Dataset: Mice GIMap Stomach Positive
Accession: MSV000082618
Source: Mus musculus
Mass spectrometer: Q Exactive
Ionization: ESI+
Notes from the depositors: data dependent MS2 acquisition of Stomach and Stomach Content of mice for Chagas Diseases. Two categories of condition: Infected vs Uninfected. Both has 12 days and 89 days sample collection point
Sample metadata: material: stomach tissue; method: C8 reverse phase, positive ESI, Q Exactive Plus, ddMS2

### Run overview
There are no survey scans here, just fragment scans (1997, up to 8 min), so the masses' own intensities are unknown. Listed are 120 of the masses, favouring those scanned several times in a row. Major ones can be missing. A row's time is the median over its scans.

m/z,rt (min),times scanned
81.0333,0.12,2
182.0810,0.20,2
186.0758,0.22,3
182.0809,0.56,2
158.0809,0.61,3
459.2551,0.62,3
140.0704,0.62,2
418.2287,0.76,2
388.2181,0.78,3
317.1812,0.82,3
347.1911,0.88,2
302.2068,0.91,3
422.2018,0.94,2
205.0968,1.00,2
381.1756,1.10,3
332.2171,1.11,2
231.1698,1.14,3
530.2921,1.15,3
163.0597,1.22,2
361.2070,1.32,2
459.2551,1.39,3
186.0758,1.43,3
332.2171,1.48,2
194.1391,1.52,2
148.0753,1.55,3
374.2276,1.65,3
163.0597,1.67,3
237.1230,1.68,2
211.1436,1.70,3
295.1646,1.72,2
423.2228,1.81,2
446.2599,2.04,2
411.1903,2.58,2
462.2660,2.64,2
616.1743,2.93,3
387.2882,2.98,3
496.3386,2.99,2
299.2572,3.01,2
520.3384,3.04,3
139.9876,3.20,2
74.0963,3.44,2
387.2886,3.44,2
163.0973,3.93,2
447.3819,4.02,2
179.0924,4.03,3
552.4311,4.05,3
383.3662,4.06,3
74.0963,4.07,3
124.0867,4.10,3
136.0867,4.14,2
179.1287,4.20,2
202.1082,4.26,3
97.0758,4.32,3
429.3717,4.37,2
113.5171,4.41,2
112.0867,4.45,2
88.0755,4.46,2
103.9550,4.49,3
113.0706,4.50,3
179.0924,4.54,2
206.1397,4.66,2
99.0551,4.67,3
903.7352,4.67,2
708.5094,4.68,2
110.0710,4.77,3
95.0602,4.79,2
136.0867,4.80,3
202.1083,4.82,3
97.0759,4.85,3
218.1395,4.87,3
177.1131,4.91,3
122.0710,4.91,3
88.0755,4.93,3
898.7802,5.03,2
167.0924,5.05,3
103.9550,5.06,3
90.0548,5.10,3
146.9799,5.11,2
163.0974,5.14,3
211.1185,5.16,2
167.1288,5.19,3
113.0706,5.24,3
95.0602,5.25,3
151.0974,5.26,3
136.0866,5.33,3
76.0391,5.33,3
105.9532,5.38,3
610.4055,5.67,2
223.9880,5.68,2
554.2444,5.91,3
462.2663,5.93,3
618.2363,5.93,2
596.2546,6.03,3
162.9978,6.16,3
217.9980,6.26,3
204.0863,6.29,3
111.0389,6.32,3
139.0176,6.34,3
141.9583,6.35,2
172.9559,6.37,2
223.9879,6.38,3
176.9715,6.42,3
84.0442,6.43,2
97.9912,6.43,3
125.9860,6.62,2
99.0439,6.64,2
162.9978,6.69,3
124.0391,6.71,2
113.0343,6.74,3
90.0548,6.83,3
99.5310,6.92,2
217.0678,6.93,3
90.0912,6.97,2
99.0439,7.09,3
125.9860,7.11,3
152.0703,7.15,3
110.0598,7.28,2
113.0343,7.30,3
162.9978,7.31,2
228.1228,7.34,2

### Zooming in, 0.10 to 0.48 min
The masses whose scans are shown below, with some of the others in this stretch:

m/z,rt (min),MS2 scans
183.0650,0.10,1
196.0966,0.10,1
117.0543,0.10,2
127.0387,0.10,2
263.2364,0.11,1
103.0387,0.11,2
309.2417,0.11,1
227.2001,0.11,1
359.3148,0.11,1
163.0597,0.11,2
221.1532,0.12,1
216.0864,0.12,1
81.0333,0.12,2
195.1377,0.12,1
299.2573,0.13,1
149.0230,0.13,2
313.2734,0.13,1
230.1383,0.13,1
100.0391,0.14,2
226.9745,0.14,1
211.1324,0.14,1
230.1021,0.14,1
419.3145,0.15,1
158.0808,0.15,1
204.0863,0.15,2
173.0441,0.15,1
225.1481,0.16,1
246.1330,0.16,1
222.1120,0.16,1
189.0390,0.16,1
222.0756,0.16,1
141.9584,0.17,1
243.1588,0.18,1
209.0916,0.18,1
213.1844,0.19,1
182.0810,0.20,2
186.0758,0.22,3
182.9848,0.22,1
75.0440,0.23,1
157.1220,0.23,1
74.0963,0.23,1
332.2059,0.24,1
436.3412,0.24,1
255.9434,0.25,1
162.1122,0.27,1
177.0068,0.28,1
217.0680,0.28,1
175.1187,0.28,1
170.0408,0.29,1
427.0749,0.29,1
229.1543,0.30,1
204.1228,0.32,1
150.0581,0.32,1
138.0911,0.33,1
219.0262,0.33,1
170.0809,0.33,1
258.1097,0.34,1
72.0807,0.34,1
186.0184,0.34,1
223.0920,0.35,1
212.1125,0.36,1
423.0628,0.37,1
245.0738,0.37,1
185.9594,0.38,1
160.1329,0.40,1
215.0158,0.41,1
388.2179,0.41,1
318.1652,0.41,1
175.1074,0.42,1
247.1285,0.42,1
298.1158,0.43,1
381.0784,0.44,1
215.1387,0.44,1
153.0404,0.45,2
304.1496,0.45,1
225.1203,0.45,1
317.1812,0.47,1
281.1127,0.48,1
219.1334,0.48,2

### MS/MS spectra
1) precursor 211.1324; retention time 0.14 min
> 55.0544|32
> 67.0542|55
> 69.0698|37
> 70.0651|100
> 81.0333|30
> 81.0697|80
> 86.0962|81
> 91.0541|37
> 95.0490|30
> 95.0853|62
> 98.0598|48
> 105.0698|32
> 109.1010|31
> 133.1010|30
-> Fragments with one fitting formula: 133.1010 C10H13+, 109.1010 C8H13+, 105.0698 C8H9+, 95.0853 C7H11+, 95.0490 C6H7O+, 91.0541 C7H7+, 86.0962 C5H12N+, 81.0697 C6H9+, 81.0333 C5H5O+, 69.0698 C5H9+, 67.0542 C5H7+, 55.0544 C4H7+.

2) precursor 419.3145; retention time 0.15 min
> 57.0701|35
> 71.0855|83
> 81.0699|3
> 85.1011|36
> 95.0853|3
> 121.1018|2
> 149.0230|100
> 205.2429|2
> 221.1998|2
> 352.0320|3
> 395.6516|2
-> Ion C26H43O4+, likely [M+H]+ of C26H42O4; structure open. Class: Benzene and substituted derivatives.
Annotated peaks: 149.0230 = C8H5O3+ | 85.1011 = C6H13+ | 71.0855 = C5H11+ | 57.0701 = C4H9+

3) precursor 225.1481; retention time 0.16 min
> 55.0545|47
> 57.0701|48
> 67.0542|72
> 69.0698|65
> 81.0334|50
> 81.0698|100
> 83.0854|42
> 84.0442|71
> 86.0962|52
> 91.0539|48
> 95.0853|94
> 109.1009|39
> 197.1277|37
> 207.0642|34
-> Fragments with one fitting formula: 109.1009 C8H13+, 95.0853 C7H11+, 91.0539 C7H7+, 86.0962 C5H12N+, 83.0854 C6H11+, 81.0698 C6H9+, 81.0334 C5H5O+, 69.0698 C5H9+, 67.0542 C5H7+, 57.0701 C4H9+, 55.0545 C4H7+.

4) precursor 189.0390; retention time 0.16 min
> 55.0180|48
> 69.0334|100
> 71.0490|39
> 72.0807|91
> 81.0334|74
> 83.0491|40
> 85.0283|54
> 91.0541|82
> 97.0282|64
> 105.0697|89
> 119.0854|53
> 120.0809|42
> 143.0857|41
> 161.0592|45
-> Fragments with one fitting formula: 97.0282 C5H5O2+, 85.0283 C4H5O2+, 83.0491 C5H7O+, 81.0334 C5H5O+, 71.0490 C4H7O+, 69.0334 C4H5O+, 55.0180 C3H3O+.

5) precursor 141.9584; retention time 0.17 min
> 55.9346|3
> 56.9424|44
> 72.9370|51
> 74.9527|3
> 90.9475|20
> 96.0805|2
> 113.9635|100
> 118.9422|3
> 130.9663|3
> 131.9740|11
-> Reads as inorganic or metal-containing ion.

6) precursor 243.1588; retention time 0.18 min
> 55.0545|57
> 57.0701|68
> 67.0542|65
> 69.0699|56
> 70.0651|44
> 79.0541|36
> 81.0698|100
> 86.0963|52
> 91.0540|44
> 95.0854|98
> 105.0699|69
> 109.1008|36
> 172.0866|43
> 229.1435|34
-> Fragments with one fitting formula: 172.0866 C10H10N3+, 109.1008 C8H13+, 95.0854 C7H11+, 86.0963 C5H12N+, 81.0698 C6H9+, 79.0541 C6H7+, 70.0651 C4H8N+, 69.0699 C5H9+, 67.0542 C5H7+, 57.0701 C4H9+, 55.0545 C4H7+.

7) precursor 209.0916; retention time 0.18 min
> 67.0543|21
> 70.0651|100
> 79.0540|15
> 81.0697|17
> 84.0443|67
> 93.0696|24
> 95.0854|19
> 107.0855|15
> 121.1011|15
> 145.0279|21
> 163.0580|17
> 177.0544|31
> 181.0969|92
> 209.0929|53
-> Best ion formula, uncertain: C10H13N2O3+.
Ranked candidates: Cyclo(Pro-Glu), O=C(O)CCC1NC(=O)C2CCCN2C1=O as [M+H-H2O]+: 39% | 1,7-diazatricyclo[7.3.0.03,7]dodecane-2,6,8-trione, O=C1C2CCC(=O)N2C(=O)C2CCCN12 as [M+H]+: 7% | PyroGlu-Pro, O=C1CCC(C(=O)N2CCCC2C(=O)O)N1 as [M+H-H2O]+: 4% | none of these: 50%
Annotated peaks: 209.0929 = precursor | 181.0969 = C9H13N2O2+ (loss of CO) | 145.0279 = C9H5O2+ | 121.1011 = C9H13+ (loss of CN2O3) | 107.0855 = C8H11+ (loss of C2H2N2O3) | 95.0854 = C7H11+ (loss of C3H2N2O3) | 93.0696 = C7H9+ (loss of C3H4N2O3) | 84.0443 = C4H6NO+ (loss of C6H7NO2) | 81.0697 = C6H9+ (loss of C4H4N2O3) | 79.0540 = C6H7+ (loss of C4H6N2O3) | 70.0651 = C4H8N+ (loss of C6H5NO3) | 67.0543 = C5H7+ (loss of C5H6N2O3)

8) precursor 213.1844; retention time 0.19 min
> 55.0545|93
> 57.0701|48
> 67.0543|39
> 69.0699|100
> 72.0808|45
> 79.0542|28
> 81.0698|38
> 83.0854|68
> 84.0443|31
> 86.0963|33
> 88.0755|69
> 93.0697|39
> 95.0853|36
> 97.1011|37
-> Fragments with one fitting formula: 97.1011 C7H13+, 95.0853 C7H11+, 83.0854 C6H11+, 81.0698 C6H9+, 69.0699 C5H9+, 67.0543 C5H7+, 57.0701 C4H9+, 55.0545 C4H7+.

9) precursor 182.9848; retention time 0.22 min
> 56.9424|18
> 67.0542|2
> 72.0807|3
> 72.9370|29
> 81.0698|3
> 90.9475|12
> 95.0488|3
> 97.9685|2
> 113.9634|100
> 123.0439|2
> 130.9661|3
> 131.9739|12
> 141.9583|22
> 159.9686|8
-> Reads as inorganic or metal-containing ion.

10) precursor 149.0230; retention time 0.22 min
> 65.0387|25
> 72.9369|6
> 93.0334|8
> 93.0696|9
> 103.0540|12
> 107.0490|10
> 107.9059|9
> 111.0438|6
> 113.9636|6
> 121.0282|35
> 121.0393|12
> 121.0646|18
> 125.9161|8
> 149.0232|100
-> The ion is C8H5O3+.

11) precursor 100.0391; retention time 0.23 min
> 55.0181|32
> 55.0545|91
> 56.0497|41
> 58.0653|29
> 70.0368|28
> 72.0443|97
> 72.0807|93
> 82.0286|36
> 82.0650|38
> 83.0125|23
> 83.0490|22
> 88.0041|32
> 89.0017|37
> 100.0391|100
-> Ion C4H6NO2+, likely [M+H]+ of C4H5NO2; structure open.

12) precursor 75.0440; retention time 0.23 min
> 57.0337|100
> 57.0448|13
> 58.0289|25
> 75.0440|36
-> Ion C3H7O2+, likely [M+H]+ of C3H6O2; structure open.
Ranked candidates: propionate, CCC(=O)O as [M+H]+: 21% | Reuterin, O=CCCO as [M+H]+: 13% | Hydroxyacetone, CC(=O)CO as [M+H]+: 11% | Glycerol, OCC(O)CO as [M+H-H2O]+: 5% | none of these: 50%
Annotated peaks: 75.0440 = precursor | 57.0337 = C3H5O+ (loss of H2O)

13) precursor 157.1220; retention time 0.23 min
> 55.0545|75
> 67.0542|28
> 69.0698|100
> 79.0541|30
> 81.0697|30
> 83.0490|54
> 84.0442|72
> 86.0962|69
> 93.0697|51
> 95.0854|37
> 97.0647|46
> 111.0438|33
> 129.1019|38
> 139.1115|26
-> Mass differences fit H2O to 139.1115. Fragments with one fitting formula: 139.1115 C9H15O+, 129.1019 C6H13N2O+, 97.0647 C6H9O+, 95.0854 C7H11+, 86.0962 C5H12N+, 84.0442 C4H6NO+, 83.0490 C5H7O+, 81.0697 C6H9+, 69.0698 C5H9+, 67.0542 C5H7+, 55.0545 C4H7+.

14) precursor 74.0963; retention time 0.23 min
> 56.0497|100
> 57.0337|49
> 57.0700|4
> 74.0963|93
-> Best ion formula, uncertain: C4H12N+.

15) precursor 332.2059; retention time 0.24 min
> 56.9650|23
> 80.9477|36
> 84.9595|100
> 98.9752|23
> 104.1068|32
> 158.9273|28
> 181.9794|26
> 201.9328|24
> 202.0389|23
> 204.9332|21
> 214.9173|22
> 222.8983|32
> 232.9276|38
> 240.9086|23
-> Fragments with one fitting formula: 104.1068 C5H14NO+.

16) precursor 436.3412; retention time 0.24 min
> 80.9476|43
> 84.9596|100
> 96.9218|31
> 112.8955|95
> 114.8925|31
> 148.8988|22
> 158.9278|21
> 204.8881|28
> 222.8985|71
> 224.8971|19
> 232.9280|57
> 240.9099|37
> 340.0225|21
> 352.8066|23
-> Best ion formula, uncertain: C26H46NO4+. Some main peaks are unassigned, so the spectrum may be mixed.

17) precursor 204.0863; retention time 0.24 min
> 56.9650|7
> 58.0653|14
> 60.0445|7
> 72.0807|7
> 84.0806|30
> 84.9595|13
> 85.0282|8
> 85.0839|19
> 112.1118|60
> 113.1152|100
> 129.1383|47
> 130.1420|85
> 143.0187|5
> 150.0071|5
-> The ion is C8H14NO5+. This scan alone may not settle the call. Some main peaks are unassigned, so the spectrum may be mixed.

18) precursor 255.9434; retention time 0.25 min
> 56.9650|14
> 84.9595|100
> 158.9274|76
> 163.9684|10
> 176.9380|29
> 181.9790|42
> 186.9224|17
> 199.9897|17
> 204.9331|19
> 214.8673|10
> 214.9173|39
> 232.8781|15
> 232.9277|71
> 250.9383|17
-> Reads as inorganic or metal-containing ion.

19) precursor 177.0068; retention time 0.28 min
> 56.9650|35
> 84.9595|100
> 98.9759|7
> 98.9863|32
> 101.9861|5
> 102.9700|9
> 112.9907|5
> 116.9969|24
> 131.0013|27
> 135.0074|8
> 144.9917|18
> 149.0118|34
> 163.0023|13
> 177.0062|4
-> Likely calcium adduct ion: CaC4H9O5+.

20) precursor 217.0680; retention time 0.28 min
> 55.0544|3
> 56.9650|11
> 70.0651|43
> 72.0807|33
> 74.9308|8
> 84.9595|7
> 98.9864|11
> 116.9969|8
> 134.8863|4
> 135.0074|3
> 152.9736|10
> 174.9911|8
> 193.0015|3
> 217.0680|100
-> Fragments with one fitting formula: 70.0651 C4H8N+, 55.0544 C4H7+.

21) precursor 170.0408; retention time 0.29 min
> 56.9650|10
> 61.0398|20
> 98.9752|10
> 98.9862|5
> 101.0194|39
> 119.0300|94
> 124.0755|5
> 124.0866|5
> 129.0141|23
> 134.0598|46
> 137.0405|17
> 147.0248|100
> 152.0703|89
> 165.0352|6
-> No confident match or formula.

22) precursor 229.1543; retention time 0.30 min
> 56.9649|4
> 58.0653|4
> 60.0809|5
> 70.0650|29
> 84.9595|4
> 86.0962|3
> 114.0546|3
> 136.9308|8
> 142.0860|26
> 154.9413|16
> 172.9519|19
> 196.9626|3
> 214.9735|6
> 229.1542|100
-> Best ion formula, uncertain: C11H21N2O3+. Class: Carboxylic acids and derivatives.
Ranked candidates for C11H20N2O3 [M]+: Tmap, CC(C(=O)N1CCCC1C(=O)[O-])[N+](C)(C)C: 24% | none of these: 76%
Annotated peaks: 229.1542 = precursor | 142.0860 = C7H12NO2+ (loss of C4H9NO) | 114.0546 = C5H8NO2+ (loss of C6H13NO) | 86.0962 = C5H12N+ (loss of C6H9NO3) | 70.0650 = C4H8N+ (loss of C7H13NO3) | 60.0809 = C3H10N+ (loss of C8H11NO3) | 58.0653 = C3H8N+ (loss of C8H13NO3)

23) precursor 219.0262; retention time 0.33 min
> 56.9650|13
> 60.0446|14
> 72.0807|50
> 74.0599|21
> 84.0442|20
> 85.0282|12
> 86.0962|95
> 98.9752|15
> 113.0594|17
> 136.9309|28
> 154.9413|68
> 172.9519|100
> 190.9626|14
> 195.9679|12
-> Fragments with one fitting formula: 85.0282 C4H5O2+, 84.0442 C4H6NO+, 74.0599 C3H8NO+, 60.0446 C2H6NO+.

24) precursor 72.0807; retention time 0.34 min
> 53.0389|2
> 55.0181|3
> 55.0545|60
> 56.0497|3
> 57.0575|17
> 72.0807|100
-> The ion is C4H10N+.
Annotated peaks: 72.0807 = precursor | 56.0497 = C3H6N+ (loss of CH4) | 55.0545 = C4H7+ (loss of NH3)

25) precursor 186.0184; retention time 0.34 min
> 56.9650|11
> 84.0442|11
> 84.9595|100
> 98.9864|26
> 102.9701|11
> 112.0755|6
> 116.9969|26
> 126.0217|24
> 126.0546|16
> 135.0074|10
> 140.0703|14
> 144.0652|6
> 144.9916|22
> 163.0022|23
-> Likely calcium adduct ion: CaC4H8N3O3+.

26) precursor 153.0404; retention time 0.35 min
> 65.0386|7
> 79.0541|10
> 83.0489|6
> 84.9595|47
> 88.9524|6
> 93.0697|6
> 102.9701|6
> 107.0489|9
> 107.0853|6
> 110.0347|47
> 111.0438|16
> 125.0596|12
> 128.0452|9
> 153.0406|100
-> Best ion formula, uncertain: C5H5N4O2+. This scan alone may not settle the call.

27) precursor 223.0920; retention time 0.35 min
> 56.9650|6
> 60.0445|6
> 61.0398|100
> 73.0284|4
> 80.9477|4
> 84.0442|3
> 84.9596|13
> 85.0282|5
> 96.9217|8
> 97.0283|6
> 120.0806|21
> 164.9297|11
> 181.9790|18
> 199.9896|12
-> Best ion formula, uncertain: C7H15N2O6+. This spectrum alone may not be enough to confirm it.
Ranked candidates for C7H14N2O6 [M+H]+: NC(=O)NC1OC(CO)C(O)C(O)C1O: 36% | NC(=O)NC1OC(C(O)CO)C(O)C1O (in silico): 3% | none of these: 61%
Annotated peaks: 97.0283 = C5H5O2+ | 85.0282 = C4H5O2+ (loss of C3H10N2O4) | 60.0445 = C2H6NO+ (loss of C5H9NO5)

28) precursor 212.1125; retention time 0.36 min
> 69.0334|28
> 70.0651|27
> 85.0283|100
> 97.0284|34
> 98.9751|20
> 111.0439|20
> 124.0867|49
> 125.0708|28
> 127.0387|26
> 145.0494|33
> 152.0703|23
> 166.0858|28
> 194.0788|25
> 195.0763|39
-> Fragments with one fitting formula: 125.0708 C6H9N2O+, 124.0867 C6H10N3+.

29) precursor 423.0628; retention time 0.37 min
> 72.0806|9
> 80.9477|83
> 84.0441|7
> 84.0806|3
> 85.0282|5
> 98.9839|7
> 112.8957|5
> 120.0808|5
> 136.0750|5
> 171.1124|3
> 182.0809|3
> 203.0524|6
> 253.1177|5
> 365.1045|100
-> Fragments with one fitting formula: 120.0808 C8H10N+, 85.0282 C4H5O2+, 84.0441 C4H6NO+, 72.0806 C4H10N+.

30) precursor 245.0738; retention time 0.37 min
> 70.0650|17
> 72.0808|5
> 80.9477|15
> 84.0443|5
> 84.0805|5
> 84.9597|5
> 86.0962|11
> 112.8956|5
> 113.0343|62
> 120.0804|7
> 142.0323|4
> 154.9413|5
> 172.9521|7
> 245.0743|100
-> Ion C7H14N2NaO6+, likely [M+Na]+ of C7H14N2O6; structure open. This ion alone may not settle the call.
Annotated peaks: 245.0743 = precursor | 113.0343 = C4H5N2O2+ | 86.0962 = C5H12N+ (loss of C2H2NNaO6) | 84.0805 = C5H10N+ (loss of C2H4NNaO6) | 84.0443 = C4H6NO+ (loss of C3H8NNaO5) | 72.0808 = C4H10N+ (loss of C3H4NNaO6) | 70.0650 = C4H8N+ (loss of C3H6NNaO6)

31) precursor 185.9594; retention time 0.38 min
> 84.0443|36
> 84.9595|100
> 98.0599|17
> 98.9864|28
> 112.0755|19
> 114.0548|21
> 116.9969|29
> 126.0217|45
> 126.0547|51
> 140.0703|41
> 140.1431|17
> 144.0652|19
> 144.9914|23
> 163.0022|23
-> No confident match or formula.

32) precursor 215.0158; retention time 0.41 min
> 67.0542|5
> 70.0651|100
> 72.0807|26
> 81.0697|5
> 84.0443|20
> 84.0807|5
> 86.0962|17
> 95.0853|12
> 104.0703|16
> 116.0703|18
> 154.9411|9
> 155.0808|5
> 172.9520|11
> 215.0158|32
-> Not annotated.

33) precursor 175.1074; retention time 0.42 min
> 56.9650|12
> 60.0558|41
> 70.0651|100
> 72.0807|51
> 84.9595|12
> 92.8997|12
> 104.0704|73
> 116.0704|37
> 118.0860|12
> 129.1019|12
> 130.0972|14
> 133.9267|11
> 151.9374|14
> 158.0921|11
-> Ion C7H15N2O3+, likely [M+H]+ of C7H14N2O3; structure open. Class: Carboxylic acids and derivatives.
Annotated peaks: 129.1019 = C6H13N2O+ (loss of CH2O2) | 118.0860 = C5H12NO2+ (loss of C2H3NO) | 116.0704 = C5H10NO2+ (loss of C2H5NO) | 104.0704 = C4H10NO2+ (loss of C3H5NO) | 72.0807 = C4H10N+ (loss of C3H5NO3) | 70.0651 = C4H8N+ (loss of C3H7NO3)

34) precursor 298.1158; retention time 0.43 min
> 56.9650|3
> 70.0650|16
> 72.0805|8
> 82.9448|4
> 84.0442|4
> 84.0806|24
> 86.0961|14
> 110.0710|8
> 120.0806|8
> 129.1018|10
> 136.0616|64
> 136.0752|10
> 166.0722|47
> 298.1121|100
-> Fragments with one fitting formula: 166.0722 C6H8N5O+, 136.0752 C8H10NO+, 136.0616 C5H6N5+, 129.1018 C6H13N2O+, 120.0806 C8H10N+, 110.0710 C5H8N3+, 86.0961 C5H12N+, 84.0806 C5H10N+, 84.0442 C4H6NO+, 72.0805 C4H10N+, 70.0650 C4H8N+.

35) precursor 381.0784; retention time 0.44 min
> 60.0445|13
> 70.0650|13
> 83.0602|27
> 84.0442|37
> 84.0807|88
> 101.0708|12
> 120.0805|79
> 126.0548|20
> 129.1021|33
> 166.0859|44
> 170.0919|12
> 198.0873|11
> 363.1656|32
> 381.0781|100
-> Fragments with one fitting formula: 170.0919 C7H12N3O2+, 129.1021 C6H13N2O+, 126.0548 C6H8NO2+, 120.0805 C8H10N+, 101.0708 C4H9N2O+, 84.0807 C5H10N+, 84.0442 C4H6NO+, 83.0602 C4H7N2+, 70.0650 C4H8N+, 60.0445 C2H6NO+.

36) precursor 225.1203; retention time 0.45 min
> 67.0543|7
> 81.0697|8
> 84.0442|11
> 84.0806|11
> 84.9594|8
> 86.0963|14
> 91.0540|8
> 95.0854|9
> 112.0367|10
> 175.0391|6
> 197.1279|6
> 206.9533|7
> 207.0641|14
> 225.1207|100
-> Ion C9H18N2NaO3+, likely [M+Na]+ of C9H18N2O3; structure open. This scan alone may not settle the call.
Annotated peaks: 225.1207 = precursor | 112.0367 = C3H7NNaO2+ (loss of C6H11NO) | 95.0854 = C7H11+ (loss of C2H7N2NaO3) | 91.0540 = C7H7+ | 86.0963 = C5H12N+ (loss of C4H6NNaO3) | 84.0806 = C5H10N+ (loss of C4H8NNaO3) | 84.0442 = C4H6NO+ (loss of C5H12NNaO2) | 81.0697 = C6H9+ (loss of C3H9N2NaO3) | 67.0543 = C5H7+ (loss of C4H11N2NaO3)

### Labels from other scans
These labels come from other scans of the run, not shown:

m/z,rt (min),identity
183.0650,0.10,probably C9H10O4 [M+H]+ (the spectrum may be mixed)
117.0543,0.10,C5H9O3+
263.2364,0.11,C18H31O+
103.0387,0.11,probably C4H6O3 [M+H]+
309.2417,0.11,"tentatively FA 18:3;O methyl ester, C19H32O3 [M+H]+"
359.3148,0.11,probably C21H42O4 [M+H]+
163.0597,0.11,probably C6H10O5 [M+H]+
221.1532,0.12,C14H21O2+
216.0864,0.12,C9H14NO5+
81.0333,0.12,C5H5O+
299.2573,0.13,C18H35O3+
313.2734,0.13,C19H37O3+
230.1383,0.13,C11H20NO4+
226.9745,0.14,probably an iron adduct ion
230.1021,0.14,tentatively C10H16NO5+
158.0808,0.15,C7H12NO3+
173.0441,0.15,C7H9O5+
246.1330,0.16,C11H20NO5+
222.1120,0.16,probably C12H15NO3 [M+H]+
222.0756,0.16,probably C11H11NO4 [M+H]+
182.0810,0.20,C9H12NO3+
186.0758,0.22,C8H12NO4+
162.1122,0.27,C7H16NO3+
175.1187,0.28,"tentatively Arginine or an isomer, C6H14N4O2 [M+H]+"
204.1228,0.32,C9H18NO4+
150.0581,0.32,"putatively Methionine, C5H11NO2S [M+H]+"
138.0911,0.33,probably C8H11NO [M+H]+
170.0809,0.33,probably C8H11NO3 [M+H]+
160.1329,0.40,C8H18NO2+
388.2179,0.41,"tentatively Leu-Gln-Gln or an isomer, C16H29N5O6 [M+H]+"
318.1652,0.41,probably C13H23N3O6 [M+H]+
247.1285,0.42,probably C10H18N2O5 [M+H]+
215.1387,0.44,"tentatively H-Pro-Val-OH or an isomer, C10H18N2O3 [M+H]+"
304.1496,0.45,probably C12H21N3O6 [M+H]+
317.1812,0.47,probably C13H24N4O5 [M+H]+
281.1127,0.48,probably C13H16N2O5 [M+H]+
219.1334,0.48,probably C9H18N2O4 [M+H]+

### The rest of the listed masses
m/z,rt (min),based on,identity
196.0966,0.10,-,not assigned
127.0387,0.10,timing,probably [M+H-2H2O]+ of the molecule that gives 163.0597 (C6H10O5)
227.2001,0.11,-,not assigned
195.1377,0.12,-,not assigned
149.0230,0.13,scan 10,probably C8H5O3+
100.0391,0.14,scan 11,probably C4H5NO2 [M+H]+
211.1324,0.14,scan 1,not assigned
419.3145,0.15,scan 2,probably C26H42O4 [M+H]+
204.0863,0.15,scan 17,probably C8H14NO5+ (the spectrum may be mixed)
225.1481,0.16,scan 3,not assigned
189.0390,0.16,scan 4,not assigned
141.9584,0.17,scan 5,probably an inorganic or metal-containing ion
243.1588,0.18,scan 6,not assigned
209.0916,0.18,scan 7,tentatively C10H13N2O3+
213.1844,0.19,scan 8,not assigned
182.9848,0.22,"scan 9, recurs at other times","probably an inorganic or metal-containing ion (perhaps background, or a peak's tail)"
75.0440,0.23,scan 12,probably C3H6O2 [M+H]+
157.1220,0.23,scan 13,not assigned
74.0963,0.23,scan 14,tentatively C4H12N+
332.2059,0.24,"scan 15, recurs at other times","not assigned (perhaps background, or a peak's tail)"
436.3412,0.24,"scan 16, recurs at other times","tentatively C26H46NO4+ (the spectrum may be mixed) (perhaps background, or a peak's tail)"
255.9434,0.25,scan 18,probably an inorganic or metal-containing ion
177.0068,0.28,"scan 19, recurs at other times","probably a calcium adduct ion (perhaps background, or a peak's tail)"
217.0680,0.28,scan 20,not assigned
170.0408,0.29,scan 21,not assigned
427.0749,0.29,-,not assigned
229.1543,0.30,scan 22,tentatively C11H21N2O3+
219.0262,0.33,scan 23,not assigned
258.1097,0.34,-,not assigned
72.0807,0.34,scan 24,C4H10N+
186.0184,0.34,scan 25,probably a calcium adduct ion
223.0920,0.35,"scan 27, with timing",probably [M+H]+ of the molecule that gives 245.0738 (C7H14N2O6)
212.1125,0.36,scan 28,not assigned
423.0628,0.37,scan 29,not assigned
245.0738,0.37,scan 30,probably C7H14N2O6 [M+Na]+
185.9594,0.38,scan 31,not assigned
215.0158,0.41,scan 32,not assigned
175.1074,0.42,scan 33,probably C7H14N2O3 [M+H]+
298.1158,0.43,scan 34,not assigned
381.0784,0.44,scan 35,not assigned
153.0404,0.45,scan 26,tentatively C5H5N4O2+
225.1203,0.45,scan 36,probably C9H18N2O3 [M+Na]+

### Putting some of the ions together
- At 0.11 min, 2 masses probably come from one molecule, C6H10O5: 163.0597 [M+H]+ and 127.0387 [M+H-2H2O]+.
- At 0.37 min, 2 masses probably come from one molecule, C7H14N2O6: 245.0738 [M+Na]+ and 223.0920 [M+H]+.